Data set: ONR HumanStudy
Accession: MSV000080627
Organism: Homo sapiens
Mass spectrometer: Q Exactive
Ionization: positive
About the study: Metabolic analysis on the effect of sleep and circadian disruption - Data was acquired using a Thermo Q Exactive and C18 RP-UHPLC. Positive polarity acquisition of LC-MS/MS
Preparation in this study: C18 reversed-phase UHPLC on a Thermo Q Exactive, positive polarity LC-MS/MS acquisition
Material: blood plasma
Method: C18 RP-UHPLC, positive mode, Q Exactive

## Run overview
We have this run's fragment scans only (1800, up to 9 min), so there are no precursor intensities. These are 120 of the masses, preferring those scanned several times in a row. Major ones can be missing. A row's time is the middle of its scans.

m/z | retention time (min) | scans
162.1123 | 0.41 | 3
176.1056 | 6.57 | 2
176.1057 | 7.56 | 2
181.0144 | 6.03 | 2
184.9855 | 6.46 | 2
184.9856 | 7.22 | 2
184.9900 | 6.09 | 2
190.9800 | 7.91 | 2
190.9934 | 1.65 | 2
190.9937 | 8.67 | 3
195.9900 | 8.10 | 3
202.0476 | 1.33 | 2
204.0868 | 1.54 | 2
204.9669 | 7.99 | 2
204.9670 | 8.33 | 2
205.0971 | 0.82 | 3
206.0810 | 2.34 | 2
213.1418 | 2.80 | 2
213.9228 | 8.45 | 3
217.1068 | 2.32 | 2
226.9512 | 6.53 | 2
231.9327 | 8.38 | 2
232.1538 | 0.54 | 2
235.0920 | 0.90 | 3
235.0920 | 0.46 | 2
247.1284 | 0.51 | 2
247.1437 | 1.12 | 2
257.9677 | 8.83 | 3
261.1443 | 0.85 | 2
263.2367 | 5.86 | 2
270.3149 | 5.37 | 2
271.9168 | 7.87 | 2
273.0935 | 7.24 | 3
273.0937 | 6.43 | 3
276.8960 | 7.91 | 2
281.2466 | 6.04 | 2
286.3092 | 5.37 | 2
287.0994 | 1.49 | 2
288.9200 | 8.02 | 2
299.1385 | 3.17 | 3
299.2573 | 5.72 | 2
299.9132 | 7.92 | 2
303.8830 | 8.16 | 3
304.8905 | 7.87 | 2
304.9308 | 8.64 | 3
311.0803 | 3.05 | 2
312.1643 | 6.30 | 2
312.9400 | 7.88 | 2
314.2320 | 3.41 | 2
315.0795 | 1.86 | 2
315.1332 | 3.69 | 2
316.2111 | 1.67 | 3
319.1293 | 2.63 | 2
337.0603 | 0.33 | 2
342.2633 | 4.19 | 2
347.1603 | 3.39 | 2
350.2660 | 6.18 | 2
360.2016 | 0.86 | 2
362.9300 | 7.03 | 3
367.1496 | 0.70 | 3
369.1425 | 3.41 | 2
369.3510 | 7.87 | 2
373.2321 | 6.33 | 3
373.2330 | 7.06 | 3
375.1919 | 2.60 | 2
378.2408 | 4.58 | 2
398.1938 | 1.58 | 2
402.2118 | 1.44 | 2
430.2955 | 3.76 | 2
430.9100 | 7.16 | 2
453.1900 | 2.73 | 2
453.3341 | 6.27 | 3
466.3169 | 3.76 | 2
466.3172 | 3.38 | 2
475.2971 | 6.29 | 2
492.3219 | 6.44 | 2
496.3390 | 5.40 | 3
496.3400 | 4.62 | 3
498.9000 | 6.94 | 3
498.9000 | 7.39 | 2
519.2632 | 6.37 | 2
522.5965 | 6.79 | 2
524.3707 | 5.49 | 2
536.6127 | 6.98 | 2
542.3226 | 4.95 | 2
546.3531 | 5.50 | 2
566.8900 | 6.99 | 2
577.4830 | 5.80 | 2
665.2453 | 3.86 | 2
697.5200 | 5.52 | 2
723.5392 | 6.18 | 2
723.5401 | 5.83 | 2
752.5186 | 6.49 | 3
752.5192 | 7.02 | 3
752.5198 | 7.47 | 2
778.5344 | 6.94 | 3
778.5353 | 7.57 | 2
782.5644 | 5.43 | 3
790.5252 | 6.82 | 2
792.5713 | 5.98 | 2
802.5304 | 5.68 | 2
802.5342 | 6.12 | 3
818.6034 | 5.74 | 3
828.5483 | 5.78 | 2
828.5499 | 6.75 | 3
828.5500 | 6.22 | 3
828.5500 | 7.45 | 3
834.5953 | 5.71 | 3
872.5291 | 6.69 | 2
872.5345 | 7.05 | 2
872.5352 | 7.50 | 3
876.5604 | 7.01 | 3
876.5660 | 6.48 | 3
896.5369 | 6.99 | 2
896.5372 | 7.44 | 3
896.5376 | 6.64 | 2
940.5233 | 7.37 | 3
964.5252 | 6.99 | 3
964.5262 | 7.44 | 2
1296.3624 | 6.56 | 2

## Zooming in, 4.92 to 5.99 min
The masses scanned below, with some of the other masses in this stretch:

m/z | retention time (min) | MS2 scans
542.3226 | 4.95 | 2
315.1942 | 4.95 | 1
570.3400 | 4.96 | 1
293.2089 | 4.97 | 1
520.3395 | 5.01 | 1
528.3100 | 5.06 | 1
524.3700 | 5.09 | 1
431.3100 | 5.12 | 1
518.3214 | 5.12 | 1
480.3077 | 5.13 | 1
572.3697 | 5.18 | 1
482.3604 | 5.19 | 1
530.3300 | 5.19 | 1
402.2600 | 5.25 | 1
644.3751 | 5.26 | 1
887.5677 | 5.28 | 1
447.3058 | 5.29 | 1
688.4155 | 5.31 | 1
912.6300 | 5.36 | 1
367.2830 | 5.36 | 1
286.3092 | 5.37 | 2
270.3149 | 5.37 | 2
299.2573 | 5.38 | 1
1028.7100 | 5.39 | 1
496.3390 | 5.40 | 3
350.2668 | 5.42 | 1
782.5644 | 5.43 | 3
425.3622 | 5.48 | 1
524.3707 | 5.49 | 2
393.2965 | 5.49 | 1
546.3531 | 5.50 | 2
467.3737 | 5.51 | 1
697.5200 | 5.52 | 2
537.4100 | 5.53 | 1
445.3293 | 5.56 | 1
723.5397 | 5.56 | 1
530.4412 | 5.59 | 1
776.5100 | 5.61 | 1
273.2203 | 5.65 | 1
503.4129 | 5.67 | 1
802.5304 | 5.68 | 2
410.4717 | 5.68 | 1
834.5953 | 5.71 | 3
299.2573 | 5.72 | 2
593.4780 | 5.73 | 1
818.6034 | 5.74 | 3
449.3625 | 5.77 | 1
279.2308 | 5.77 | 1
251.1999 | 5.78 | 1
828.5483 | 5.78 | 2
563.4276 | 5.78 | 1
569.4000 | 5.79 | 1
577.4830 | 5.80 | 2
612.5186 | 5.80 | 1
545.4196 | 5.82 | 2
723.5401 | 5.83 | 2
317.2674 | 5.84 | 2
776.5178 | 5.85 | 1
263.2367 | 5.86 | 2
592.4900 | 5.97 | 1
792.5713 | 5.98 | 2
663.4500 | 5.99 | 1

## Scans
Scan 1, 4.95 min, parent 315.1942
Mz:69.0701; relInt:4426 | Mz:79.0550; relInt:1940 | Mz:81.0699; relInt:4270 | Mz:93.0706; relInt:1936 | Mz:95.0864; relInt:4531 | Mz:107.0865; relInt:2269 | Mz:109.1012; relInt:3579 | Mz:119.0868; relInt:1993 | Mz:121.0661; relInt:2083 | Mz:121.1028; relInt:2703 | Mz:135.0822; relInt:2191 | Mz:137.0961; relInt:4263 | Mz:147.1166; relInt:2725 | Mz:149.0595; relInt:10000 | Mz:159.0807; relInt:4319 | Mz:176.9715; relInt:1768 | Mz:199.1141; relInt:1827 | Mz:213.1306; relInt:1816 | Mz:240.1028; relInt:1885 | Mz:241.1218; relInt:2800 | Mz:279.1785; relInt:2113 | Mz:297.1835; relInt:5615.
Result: Likely 4-Oxoretinoic acid, CC(C=CC1=C(C)C(=O)CCC1(C)C)=CC=CC(C)=CC(=O)O or a close isomer (C20H26O3, [M+H]+). Estimated probability 0.83.
Peak formulas, by exact mass:
297.1835: C20H25O2+ loss of H2O
241.1218: C16H17O2+ loss of C4H10O
159.0807: C11H11O+ loss of C9H16O2
149.0595: C9H9O2+ loss of C11H18O
147.1166: C11H15+ loss of C9H12O3
137.0961: C9H13O+ loss of C11H14O2
109.1012: C8H13+
107.0865: C8H11+
95.0864: C7H11+
93.0706: C7H9+
81.0699: C6H9+
79.0550: C6H7+
69.0701: C5H9+
Possible structures for C20H26O3 [M+H]+ (probability):
4-Oxoretinoic acid, CC(C=CC1=C(C)C(=O)CCC1(C)C)=CC=CC(C)=CC(=O)O (48%)
19-Oxo-all-trans-retinoic acid, CC(C=CC=C(C=O)C=CC1=C(C)CCCC1(C)C)=CC(=O)O (9%)
C=CC1=C(C)C(=O)C=C2C1(O)CCC1C(C)(C)C(=O)CCC21C (3%)
other (40%)

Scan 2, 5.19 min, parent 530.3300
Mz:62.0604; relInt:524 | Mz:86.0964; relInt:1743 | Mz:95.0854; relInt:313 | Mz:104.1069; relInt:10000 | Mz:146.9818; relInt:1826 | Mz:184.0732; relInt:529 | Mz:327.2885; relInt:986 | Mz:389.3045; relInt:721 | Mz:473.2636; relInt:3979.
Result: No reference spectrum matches. No confident formula. By mass alone: 104.1069 C5H14NO+, 86.0964 C5H12N+, 62.0604 C2H8NO+. Possible markers: 104.1069 (choline).

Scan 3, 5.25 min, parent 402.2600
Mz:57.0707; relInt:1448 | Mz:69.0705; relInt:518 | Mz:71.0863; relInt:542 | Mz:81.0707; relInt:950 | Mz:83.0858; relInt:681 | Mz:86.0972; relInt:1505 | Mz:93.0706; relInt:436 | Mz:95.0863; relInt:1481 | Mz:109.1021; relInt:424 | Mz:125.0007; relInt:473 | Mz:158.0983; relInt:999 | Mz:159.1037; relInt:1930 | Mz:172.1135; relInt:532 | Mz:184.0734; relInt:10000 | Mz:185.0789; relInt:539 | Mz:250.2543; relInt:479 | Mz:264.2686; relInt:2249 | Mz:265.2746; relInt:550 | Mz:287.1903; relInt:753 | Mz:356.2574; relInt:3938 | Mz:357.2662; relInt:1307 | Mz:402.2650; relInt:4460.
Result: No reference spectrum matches. No confident formula. By mass alone: 95.0863 C7H11+, 86.0972 C5H12N+, 83.0858 C6H11+, 81.0707 C6H9+, 71.0863 C5H11+, 69.0705 C5H9+, 57.0707 C4H9+.

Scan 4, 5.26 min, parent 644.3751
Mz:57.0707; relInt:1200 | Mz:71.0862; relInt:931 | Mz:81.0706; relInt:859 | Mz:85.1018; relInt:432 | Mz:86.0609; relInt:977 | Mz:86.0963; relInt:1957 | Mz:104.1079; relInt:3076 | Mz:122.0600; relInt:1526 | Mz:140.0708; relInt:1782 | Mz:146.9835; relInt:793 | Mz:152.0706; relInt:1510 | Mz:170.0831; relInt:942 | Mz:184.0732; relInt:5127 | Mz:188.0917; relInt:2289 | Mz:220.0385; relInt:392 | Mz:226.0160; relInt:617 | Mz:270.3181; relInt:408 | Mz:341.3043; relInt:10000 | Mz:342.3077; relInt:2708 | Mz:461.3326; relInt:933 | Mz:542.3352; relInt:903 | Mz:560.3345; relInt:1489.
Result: The ion is C29H59NO12P+. Estimated probability 0.94. Likely class: Glycerophospholipids.
Peak formulas, by exact mass:
560.3345: C28H51NO8P+
542.3352: C28H48NO9+
341.3043: C21H41O3+
188.0917: C8H14NO4+
184.0732: C5H15NO4P+
152.0706: C8H10NO2+
146.9835: C4H4O4P+
140.0708: C7H10NO2+
122.0600: C7H8NO+
104.1079: C5H14NO+
86.0963: C5H12N+
86.0609: C4H8NO+
85.1018: C6H13+
81.0706: C6H9+
71.0862: C5H11+
57.0707: C4H9+
Possible structures for C29H58NO12P [M+H]+ (probability):
CCCCCCCCCCCCCCCCCC(=O)OC(CO)COP(=O)(O)OCCNCC1(O)OCC(O)C(O)C1O (10%)
CCCCCCCCCCCCCCCCCC(=O)OCC(O)COP(=O)(O)OCCNCC1(O)OCC(O)C(O)C1O (9%)
CCCCCCCCCCCCCCCCCC(=O)OCC(O)COP(=O)(O)OCCNC1OC(CO)C(O)C(O)C1O (in silico) (4%)
CCCCCCCCCCCCCCCCCC(=O)OC(CO)COP(=O)(O)OCCNC1OC(CO)C(O)C(O)C1O (in silico) (3%)
other (74%)

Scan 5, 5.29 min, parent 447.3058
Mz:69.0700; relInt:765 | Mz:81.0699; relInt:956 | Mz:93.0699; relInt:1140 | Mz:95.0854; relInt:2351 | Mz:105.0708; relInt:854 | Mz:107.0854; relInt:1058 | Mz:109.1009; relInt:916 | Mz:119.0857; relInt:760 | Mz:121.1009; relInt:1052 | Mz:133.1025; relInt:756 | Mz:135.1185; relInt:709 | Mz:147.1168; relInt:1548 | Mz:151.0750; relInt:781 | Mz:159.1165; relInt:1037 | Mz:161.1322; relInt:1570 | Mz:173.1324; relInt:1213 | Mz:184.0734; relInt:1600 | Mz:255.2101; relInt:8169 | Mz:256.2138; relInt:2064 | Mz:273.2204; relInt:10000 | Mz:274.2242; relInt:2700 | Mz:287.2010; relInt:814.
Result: C27H43O5+; most likely C27H42O5 as [M+H]+. No structure assigned. Estimated probability 0.92.
Peak formulas, by exact mass:
287.2010: C19H27O2+ loss of C8H16O3
273.2204: C19H29O+ loss of C8H14O4
255.2101: C19H27+ loss of C8H16O5
173.1324: C13H17+
161.1322: C12H17+
159.1165: C12H15+
151.0750: C9H11O2+
147.1168: C11H15+
121.1009: C9H13+
119.0857: C9H11+
109.1009: C8H13+
107.0854: C8H11+
105.0708: C8H9+
95.0854: C7H11+
93.0699: C7H9+
81.0699: C6H9+
69.0700: C5H9+
Possible structures for C27H42O5 [M+H]+ (probability):
CC1COC2(OC3CC4C5CCC6CC(O)CCC6(C)C5CCC4(C)C3C2C)C(O)C1=O (10%)
CC1C2C(CC3C4CCC5CC(O)CCC5(C)C4CCC32C)OC12CCC(C(=O)O)CO2 (in silico) (7%)
other (83%)

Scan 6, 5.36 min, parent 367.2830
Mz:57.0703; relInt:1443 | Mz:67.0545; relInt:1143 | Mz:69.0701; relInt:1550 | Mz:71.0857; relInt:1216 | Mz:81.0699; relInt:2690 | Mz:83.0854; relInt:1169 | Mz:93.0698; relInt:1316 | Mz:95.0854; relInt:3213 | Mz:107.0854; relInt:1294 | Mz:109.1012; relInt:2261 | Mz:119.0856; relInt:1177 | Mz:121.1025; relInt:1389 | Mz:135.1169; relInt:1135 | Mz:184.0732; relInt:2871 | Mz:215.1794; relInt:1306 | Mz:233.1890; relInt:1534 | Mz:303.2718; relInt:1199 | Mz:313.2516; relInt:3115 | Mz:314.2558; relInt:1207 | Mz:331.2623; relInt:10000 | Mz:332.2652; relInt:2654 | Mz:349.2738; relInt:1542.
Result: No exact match. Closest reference: Acaranoic acid, CCCCCCCCCCC1CC(C(=O)O)C(C)C(=O)O1 ([M+H]+ 299.2217), shifted by +68.0626 (+C5H8). Likely C22H38O4, observed as [M+H]+. The link is tentative.
Peak formulas, by exact mass:
349.2738: C22H37O3+ loss of H2O
331.2623: C22H35O2+ loss of 2 H2O
313.2516: C22H33O+ loss of 3 H2O
135.1169: C10H15+
119.0856: C9H11+
109.1012: C8H13+
107.0854: C8H11+
95.0854: C7H11+
93.0698: C7H9+
83.0854: C6H11+
81.0699: C6H9+
71.0857: C5H11+
69.0701: C5H9+
67.0545: C5H7+
57.0703: C4H9+

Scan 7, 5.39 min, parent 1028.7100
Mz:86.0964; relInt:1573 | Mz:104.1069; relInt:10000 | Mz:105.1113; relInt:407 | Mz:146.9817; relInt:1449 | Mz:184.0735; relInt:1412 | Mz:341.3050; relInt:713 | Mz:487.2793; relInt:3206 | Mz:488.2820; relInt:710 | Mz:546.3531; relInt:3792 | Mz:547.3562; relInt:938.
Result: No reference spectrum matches. No confident formula. By mass alone: 104.1069 C5H14NO+, 86.0964 C5H12N+. Possible markers: 104.1069 (choline).

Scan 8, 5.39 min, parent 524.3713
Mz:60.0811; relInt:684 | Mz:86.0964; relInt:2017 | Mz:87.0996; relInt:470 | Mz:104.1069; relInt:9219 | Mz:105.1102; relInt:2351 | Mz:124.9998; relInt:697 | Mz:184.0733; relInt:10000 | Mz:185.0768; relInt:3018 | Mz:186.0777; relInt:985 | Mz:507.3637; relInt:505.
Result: LPC 18:0, C26H54NO7P, [M+H]+; lysophosphatidylcholine by its class-specific fragments.
Peak formulas, by exact mass:
184.0733: C5H15NO4P+
124.9998: C2H6O4P+
104.1069: C5H14NO+
86.0964: C5H12N+
60.0811: C3H10N+

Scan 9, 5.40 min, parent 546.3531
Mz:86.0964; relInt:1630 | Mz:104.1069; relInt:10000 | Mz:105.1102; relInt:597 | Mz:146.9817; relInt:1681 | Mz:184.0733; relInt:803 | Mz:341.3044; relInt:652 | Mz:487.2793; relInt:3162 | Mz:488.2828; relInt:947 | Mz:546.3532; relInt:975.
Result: Elutes with scan 8, and the two masses fit one molecule, C26H54NO7P, as [M+H]+ there and [M+Na]+ here. That would make the ion C26H54NNaO7P+.
Peak formulas, by exact mass:
546.3532: precursor
487.2793: C23H45NaO7P+ loss of C3H9N
341.3044: C21H41O3+
146.9817: C2H5NaO4P+
104.1069: C5H14NO+
86.0964: C5H12N+

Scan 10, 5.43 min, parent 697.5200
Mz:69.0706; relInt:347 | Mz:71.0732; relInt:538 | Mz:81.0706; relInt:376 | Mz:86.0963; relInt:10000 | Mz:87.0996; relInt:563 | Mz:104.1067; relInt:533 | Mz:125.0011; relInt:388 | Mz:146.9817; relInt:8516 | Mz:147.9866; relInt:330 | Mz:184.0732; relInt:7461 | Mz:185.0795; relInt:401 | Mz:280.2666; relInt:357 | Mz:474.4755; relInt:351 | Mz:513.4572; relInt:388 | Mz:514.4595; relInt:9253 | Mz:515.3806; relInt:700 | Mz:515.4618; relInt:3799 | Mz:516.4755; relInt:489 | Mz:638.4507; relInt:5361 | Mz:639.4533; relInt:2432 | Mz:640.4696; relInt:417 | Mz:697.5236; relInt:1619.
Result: C37H75N2NaO6P+; most likely C37H75N2O6P as [M+Na]+. No structure assigned. Estimated probability 0.93.
Peak formulas, by exact mass:
697.5236: precursor
640.4696: C34H68NNaO6P+ loss of C3H7N
638.4507: C34H66NNaO6P+ loss of C3H9N
515.3806: C27H57NaO5P+ loss of C10H18N2O
146.9817: C2H5NaO4P+
104.1067: C5H14NO+
86.0963: C5H12N+

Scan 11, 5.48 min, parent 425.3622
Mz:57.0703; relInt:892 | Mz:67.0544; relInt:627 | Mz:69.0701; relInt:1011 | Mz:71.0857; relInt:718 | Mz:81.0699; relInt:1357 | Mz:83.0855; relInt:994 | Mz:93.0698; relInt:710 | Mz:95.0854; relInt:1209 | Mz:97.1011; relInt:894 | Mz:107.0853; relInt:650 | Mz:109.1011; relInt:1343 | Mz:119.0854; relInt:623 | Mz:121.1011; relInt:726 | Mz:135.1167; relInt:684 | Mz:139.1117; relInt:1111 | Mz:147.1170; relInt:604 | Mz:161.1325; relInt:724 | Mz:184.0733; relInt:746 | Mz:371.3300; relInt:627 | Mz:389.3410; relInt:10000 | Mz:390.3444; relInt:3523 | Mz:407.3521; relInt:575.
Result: C26H49O4+; most likely C26H48O4 as [M+H]+. No structure assigned. Estimated probability 0.96. Likely class: Fatty Acyls.
Peak formulas, by exact mass:
407.3521: C26H47O3+ loss of H2O
389.3410: C26H45O2+ loss of 2 H2O
371.3300: C26H43O+ loss of 3 H2O
161.1325: C12H17+
147.1170: C11H15+
139.1117: C9H15O+
135.1167: C10H15+
121.1011: C9H13+
119.0854: C9H11+
109.1011: C8H13+
107.0853: C8H11+
97.1011: C7H13+
95.0854: C7H11+
93.0698: C7H9+
83.0855: C6H11+
81.0699: C6H9+
71.0857: C5H11+
69.0701: C5H9+
67.0544: C5H7+
57.0703: C4H9+

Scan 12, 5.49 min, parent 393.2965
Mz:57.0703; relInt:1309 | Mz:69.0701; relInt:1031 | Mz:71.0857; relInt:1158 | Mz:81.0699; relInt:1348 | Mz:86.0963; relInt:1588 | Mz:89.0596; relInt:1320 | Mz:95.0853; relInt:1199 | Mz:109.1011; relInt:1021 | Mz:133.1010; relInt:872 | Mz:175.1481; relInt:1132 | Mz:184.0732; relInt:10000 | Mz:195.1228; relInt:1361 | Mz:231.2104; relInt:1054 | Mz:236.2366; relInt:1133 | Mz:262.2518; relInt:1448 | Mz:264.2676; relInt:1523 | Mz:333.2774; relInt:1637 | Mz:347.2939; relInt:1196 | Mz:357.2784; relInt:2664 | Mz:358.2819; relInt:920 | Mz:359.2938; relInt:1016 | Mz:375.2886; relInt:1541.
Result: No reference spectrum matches. No confident formula. Neutral losses: C2H4O2 to 333.2774. By mass alone: 133.1010 C10H13+, 109.1011 C8H13+, 95.0853 C7H11+, 89.0596 C4H9O2+, 86.0963 C5H12N+, 81.0699 C6H9+, 71.0857 C5H11+, 69.0701 C5H9+, 57.0703 C4H9+.

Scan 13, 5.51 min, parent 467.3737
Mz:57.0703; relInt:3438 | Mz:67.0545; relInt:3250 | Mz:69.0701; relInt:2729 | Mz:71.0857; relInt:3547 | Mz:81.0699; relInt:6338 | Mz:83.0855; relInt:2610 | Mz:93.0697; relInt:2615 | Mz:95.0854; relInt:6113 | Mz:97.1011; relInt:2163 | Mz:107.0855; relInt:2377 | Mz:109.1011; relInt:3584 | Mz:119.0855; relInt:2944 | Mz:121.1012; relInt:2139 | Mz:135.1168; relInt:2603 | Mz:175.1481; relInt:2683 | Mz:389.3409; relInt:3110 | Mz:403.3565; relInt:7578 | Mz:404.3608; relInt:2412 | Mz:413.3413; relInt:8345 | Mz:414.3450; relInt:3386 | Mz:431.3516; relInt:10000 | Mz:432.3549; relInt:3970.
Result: Ion formula probably C28H51O5+. Estimated probability 0.54.
Peak formulas, by exact mass:
431.3516: C28H47O3+ loss of 2 H2O
413.3413: C28H45O2+ loss of 3 H2O
403.3565: C27H47O2+ loss of CH2O2 + H2O
389.3409: C26H45O2+ loss of C2H6O3
175.1481: C13H19+
135.1168: C10H15+
121.1012: C9H13+
119.0855: C9H11+
109.1011: C8H13+
107.0855: C8H11+
97.1011: C7H13+
95.0854: C7H11+
93.0697: C7H9+
83.0855: C6H11+
81.0699: C6H9+
71.0857: C5H11+
69.0701: C5H9+
67.0545: C5H7+
57.0703: C4H9+

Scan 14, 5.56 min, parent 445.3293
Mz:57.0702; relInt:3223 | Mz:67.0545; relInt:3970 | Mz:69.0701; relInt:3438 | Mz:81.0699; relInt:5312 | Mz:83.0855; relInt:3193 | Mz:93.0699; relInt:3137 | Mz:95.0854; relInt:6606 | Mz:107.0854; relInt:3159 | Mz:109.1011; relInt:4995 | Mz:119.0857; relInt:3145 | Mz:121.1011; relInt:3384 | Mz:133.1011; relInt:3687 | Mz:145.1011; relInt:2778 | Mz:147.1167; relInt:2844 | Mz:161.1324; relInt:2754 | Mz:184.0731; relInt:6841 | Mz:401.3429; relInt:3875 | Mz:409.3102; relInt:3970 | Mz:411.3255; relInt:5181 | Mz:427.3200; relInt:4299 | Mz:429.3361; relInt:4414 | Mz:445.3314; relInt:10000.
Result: Level 4: C28H45O4+.
Peak formulas, by exact mass:
445.3314: precursor
427.3200: C28H43O3+ loss of H2O
409.3102: C28H41O2+ loss of 2 H2O
401.3429: C27H45O2+ loss of CO2
161.1324: C12H17+
147.1167: C11H15+
145.1011: C11H13+
133.1011: C10H13+
121.1011: C9H13+
119.0857: C9H11+
109.1011: C8H13+
107.0854: C8H11+
95.0854: C7H11+
93.0699: C7H9+
83.0855: C6H11+
81.0699: C6H9+
69.0701: C5H9+
67.0545: C5H7+
57.0702: C4H9+

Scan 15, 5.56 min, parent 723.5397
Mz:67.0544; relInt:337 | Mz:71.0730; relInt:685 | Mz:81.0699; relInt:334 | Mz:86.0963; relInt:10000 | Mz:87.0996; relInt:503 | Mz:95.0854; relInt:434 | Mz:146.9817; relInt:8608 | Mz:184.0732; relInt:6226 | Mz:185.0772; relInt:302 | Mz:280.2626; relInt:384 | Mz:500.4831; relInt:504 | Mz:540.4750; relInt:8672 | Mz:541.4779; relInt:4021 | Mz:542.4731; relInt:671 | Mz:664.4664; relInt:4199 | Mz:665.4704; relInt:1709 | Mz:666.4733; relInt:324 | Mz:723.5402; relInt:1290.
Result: C39H77N2NaO6P+; most likely C39H77N2O6P as [M+Na]+. No structure assigned. Estimated probability 0.96. Likely class: Sphingolipids.
Peak formulas, by exact mass:
723.5402: precursor
664.4664: C36H68NNaO6P+ loss of C3H9N
542.4731: C32H65NO3P+ loss of C7H12NNaO3
146.9817: C2H5NaO4P+
95.0854: C7H11+
86.0963: C5H12N+

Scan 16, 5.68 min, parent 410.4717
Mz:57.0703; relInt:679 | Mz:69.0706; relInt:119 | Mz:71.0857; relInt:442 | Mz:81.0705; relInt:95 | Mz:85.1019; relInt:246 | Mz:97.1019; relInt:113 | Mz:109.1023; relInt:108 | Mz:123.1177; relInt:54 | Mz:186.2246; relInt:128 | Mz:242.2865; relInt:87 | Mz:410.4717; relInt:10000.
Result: The ion is C28H60N+. Estimated probability 0.99. Likely class: Organonitrogen compounds.
Peak formulas, by exact mass:
410.4717: precursor
97.1019: C7H13+
85.1019: C6H13+
71.0857: C5H11+
69.0706: C5H9+
57.0703: C4H9+

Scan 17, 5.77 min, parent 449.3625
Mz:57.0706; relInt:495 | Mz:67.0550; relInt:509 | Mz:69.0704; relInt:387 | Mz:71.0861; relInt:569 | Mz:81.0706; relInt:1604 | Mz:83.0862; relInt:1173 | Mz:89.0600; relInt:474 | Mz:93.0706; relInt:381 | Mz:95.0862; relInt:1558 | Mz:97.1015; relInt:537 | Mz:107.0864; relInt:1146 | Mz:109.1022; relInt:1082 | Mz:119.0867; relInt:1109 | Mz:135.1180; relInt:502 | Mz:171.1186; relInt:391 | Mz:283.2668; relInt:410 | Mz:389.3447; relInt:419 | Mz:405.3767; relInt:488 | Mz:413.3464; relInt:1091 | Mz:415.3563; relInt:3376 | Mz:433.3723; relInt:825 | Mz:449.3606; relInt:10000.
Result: The ion is best explained as C28H49O4+.
Peak formulas, by exact mass:
449.3606: precursor
109.1022: C8H13+
107.0864: C8H11+
97.1015: C7H13+
95.0862: C7H11+
93.0706: C7H9+
83.0862: C6H11+
81.0706: C6H9+
71.0861: C5H11+
69.0704: C5H9+
67.0550: C5H7+
57.0706: C4H9+

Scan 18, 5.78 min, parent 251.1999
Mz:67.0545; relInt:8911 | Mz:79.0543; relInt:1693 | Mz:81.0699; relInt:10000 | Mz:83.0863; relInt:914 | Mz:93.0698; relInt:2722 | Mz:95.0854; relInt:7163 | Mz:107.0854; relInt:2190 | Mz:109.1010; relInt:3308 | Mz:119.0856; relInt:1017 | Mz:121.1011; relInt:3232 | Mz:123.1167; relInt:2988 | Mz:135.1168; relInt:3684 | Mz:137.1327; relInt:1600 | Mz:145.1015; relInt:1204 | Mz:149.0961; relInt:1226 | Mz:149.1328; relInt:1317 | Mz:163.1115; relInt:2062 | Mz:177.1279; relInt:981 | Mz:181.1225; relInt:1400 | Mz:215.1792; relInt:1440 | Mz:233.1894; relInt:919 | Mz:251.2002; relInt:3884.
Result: The ion is C16H27O2+. Estimated probability 1.00. Likely class: Fatty Acyls.
Peak formulas, by exact mass:
251.2002: precursor
233.1894: C16H25O+ loss of H2O
215.1792: C16H23+ loss of 2 H2O
181.1225: C11H17O2+ loss of C5H10
177.1279: C12H17O+ loss of C4H10O
163.1115: C11H15O+ loss of C5H12O
149.1328: C11H17+ loss of C5H10O2
149.0961: C10H13O+ loss of C6H14O
137.1327: C10H17+ loss of C6H10O2
135.1168: C10H15+ loss of C6H12O2
123.1167: C9H15+ loss of C7H12O2
121.1011: C9H13+ loss of C7H14O2
119.0856: C9H11+ loss of C7H16O2
109.1010: C8H13+ loss of C8H14O2
107.0854: C8H11+ loss of C8H16O2
95.0854: C7H11+ loss of C9H16O2
93.0698: C7H9+ loss of C9H18O2
83.0863: C6H11+ loss of C10H16O2
81.0699: C6H9+ loss of C10H18O2
79.0543: C6H7+ loss of C10H20O2
67.0545: C5H7+ loss of C11H20O2

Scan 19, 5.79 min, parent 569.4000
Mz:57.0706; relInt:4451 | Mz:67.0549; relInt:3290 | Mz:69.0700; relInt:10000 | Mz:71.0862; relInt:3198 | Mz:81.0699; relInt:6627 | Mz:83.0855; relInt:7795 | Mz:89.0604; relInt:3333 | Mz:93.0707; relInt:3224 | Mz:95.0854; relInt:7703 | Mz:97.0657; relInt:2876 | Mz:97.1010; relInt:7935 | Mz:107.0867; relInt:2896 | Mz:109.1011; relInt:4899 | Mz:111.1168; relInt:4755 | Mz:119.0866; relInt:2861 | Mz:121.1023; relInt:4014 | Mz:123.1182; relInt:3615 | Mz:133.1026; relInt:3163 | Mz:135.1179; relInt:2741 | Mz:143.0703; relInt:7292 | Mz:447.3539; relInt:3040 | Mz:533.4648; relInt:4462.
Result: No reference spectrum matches. No confident formula. By mass alone: 111.1168 C8H15+, 109.1011 C8H13+, 97.1010 C7H13+, 97.0657 C6H9O+, 95.0854 C7H11+, 93.0707 C7H9+, 89.0604 C4H9O2+, 83.0855 C6H11+, 81.0699 C6H9+, 71.0862 C5H11+, 69.0700 C5H9+, 67.0549 C5H7+, 57.0706 C4H9+. Possible markers: 89.0604 (polyethylene glycol unit).

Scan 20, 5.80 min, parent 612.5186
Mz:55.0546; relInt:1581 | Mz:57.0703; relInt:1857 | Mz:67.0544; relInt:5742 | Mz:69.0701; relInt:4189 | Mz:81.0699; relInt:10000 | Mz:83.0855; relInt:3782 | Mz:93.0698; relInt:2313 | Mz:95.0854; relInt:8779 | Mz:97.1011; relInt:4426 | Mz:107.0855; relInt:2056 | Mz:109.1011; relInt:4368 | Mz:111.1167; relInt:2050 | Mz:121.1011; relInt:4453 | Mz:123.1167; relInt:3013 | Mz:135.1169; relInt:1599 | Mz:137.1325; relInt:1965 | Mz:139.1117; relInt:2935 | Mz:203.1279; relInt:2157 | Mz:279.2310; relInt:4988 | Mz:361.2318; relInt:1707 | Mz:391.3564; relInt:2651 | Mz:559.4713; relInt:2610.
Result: Probably FA 36:3;O4, C36H66O6, as [M+NH4]+. Estimated probability 0.82.
Peak formulas, by exact mass:
559.4713: C36H63O4+ loss of 2 H2O + NH3
391.3564: C26H47O2+
279.2310: C18H31O2+
203.1279: C10H19O4+
139.1117: C9H15O+
137.1325: C10H17+
135.1169: C10H15+
123.1167: C9H15+
121.1011: C9H13+
111.1167: C8H15+
109.1011: C8H13+
107.0855: C8H11+
97.1011: C7H13+
95.0854: C7H11+
93.0698: C7H9+
83.0855: C6H11+
81.0699: C6H9+
69.0701: C5H9+
67.0544: C5H7+
57.0703: C4H9+
55.0546: C4H7+

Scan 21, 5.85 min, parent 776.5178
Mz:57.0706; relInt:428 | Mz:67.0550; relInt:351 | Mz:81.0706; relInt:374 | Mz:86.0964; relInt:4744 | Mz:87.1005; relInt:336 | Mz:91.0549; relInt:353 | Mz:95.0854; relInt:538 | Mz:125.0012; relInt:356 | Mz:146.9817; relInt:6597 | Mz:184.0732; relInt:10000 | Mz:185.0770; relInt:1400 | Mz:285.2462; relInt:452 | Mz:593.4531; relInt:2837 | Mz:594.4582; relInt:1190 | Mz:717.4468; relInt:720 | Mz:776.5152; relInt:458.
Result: The ion is C42H76NNaO8P+. Estimated probability 0.99. Likely class: Glycerophospholipids.
Peak formulas, by exact mass:
776.5152: precursor
717.4468: C39H67NaO8P+ loss of C3H9N
146.9817: C2H5NaO4P+
95.0854: C7H11+
86.0964: C5H12N+
57.0706: C4H9+

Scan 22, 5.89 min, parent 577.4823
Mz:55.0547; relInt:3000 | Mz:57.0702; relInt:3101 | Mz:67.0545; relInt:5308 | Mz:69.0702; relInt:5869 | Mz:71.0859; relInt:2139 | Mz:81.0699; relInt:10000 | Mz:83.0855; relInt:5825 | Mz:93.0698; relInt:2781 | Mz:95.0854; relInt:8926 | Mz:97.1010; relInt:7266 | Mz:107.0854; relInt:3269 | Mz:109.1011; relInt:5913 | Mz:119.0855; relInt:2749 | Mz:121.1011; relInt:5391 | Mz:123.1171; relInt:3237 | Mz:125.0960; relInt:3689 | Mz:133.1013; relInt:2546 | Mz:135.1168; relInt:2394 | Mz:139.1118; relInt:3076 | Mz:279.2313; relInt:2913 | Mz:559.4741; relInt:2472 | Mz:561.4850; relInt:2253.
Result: Elutes with scan 20, and the two masses fit one molecule, C36H66O6, as [M+NH4]+ there and [M+H-H2O]+ here. That would make the ion C36H65O5+.
Peak formulas, by exact mass:
559.4741: C36H63O4+ loss of H2O
279.2313: C18H31O2+
139.1118: C9H15O+
135.1168: C10H15+
133.1013: C10H13+
125.0960: C8H13O+
123.1171: C9H15+
121.1011: C9H13+
119.0855: C9H11+
109.1011: C8H13+
107.0854: C8H11+
97.1010: C7H13+
95.0854: C7H11+
93.0698: C7H9+
83.0855: C6H11+
81.0699: C6H9+
71.0859: C5H11+
69.0702: C5H9+
67.0545: C5H7+
57.0702: C4H9+
55.0547: C4H7+

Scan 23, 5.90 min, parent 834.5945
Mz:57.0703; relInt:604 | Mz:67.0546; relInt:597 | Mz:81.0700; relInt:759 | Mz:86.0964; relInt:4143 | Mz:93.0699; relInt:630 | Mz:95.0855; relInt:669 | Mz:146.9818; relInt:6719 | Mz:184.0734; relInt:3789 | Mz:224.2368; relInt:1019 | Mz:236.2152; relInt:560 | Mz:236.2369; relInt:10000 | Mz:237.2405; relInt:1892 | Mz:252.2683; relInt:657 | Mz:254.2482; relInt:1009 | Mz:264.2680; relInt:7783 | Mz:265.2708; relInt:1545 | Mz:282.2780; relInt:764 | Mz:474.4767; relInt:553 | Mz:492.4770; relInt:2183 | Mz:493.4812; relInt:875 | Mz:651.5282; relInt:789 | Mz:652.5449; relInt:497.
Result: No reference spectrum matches. No confident formula. By mass alone: 95.0855 C7H11+, 93.0699 C7H9+, 86.0964 C5H12N+, 81.0700 C6H9+, 67.0546 C5H7+, 57.0703 C4H9+.

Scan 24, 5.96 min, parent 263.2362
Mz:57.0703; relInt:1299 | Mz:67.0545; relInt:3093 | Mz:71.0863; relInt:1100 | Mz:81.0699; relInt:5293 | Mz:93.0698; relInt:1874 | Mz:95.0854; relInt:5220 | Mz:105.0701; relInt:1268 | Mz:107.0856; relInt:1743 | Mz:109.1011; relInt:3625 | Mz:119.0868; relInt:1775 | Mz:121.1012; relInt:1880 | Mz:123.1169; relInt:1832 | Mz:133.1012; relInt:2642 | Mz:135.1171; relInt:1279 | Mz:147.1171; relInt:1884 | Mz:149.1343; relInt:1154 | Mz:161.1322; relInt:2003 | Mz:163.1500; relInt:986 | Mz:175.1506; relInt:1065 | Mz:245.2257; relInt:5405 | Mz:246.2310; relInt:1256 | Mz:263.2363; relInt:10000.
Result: The ion is C18H31O+. Estimated probability 1.00. Likely class: Fatty Acyls.
Peak formulas, by exact mass:
263.2363: precursor
245.2257: C18H29+ loss of H2O
161.1322: C12H17+ loss of C6H14O
147.1171: C11H15+ loss of C7H16O
135.1171: C10H15+ loss of C8H16O
133.1012: C10H13+ loss of C8H18O
123.1169: C9H15+ loss of C9H16O
121.1012: C9H13+ loss of C9H18O
109.1011: C8H13+ loss of C10H18O
107.0856: C8H11+ loss of C10H20O
105.0701: C8H9+ loss of C10H22O
95.0854: C7H11+ loss of C11H20O
93.0698: C7H9+ loss of C11H22O
81.0699: C6H9+ loss of C12H22O
71.0863: C5H11+ loss of C13H20O
67.0545: C5H7+ loss of C13H24O
57.0703: C4H9+

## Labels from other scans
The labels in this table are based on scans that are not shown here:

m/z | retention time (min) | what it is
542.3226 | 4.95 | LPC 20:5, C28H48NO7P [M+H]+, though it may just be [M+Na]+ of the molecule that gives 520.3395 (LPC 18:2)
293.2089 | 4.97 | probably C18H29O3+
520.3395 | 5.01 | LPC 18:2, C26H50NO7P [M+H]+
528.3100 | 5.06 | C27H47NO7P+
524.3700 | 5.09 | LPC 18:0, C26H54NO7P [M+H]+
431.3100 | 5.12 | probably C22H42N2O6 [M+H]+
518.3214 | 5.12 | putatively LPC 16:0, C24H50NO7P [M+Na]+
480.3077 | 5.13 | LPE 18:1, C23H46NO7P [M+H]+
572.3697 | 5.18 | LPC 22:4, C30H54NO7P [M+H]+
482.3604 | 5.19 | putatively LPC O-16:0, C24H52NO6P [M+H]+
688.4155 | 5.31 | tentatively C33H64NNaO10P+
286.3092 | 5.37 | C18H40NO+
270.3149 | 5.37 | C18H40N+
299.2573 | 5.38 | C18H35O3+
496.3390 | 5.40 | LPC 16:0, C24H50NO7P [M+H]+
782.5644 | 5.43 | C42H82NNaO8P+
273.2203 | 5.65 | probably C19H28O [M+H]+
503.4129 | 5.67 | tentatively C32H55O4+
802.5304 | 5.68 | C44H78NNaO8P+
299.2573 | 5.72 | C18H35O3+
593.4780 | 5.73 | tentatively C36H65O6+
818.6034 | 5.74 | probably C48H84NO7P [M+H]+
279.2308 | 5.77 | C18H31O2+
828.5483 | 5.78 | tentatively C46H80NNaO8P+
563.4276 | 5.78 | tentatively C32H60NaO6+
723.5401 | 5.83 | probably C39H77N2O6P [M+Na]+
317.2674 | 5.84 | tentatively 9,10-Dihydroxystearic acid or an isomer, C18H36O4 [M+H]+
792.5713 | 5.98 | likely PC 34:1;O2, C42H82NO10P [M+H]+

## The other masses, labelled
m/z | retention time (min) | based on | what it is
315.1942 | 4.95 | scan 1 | likely 4-Oxoretinoic acid or an isomer, C20H26O3 [M+H]+
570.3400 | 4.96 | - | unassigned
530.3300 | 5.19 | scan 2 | unassigned
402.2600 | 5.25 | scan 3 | unassigned
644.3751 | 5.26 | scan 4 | C29H59NO12P+
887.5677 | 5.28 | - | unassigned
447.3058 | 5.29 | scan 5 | probably C27H42O5 [M+H]+
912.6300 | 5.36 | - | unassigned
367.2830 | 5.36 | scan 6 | probably C22H38O4 [M+H]+
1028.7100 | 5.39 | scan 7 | unassigned
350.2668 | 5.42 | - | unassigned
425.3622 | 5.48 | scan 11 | probably C26H48O4 [M+H]+
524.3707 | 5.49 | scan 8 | LPC 18:0, C26H54NO7P [M+H]+
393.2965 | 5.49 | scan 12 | unassigned
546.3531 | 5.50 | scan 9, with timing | probably [M+Na]+ of the molecule that gives 524.3707 (LPC 18:0)
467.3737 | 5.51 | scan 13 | tentatively C28H51O5+
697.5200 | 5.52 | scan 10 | probably C37H75N2O6P [M+Na]+
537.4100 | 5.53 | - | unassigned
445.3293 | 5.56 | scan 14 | C28H45O4+
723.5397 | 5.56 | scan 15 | probably C39H77N2O6P [M+Na]+
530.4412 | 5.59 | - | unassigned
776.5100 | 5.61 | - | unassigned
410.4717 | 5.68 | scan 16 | C28H60N+
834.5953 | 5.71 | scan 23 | unassigned
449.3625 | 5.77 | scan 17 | C28H49O4+
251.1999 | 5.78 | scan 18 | C16H27O2+
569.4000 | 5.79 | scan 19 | unassigned
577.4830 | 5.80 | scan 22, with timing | probably [M+H-H2O]+ of the molecule that gives 612.5186 (likely FA 36:3;O4)
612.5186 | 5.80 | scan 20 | likely FA 36:3;O4, C36H66O6 [M+NH4]+
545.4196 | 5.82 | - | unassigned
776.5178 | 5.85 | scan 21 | C42H76NNaO8P+
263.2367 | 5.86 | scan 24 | C18H31O+
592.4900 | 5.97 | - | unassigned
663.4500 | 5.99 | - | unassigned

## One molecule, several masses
- At 5.49 min, 2 masses probably come from one molecule, LPC 18:0 (C26H54NO7P): 524.3707 [M+H]+ and 546.3531 [M+Na]+.
- At 5.80 min, 2 masses probably come from one molecule, likely FA 36:3;O4 (C36H66O6): 612.5186 [M+NH4]+ and 577.4830 [M+H-H2O]+.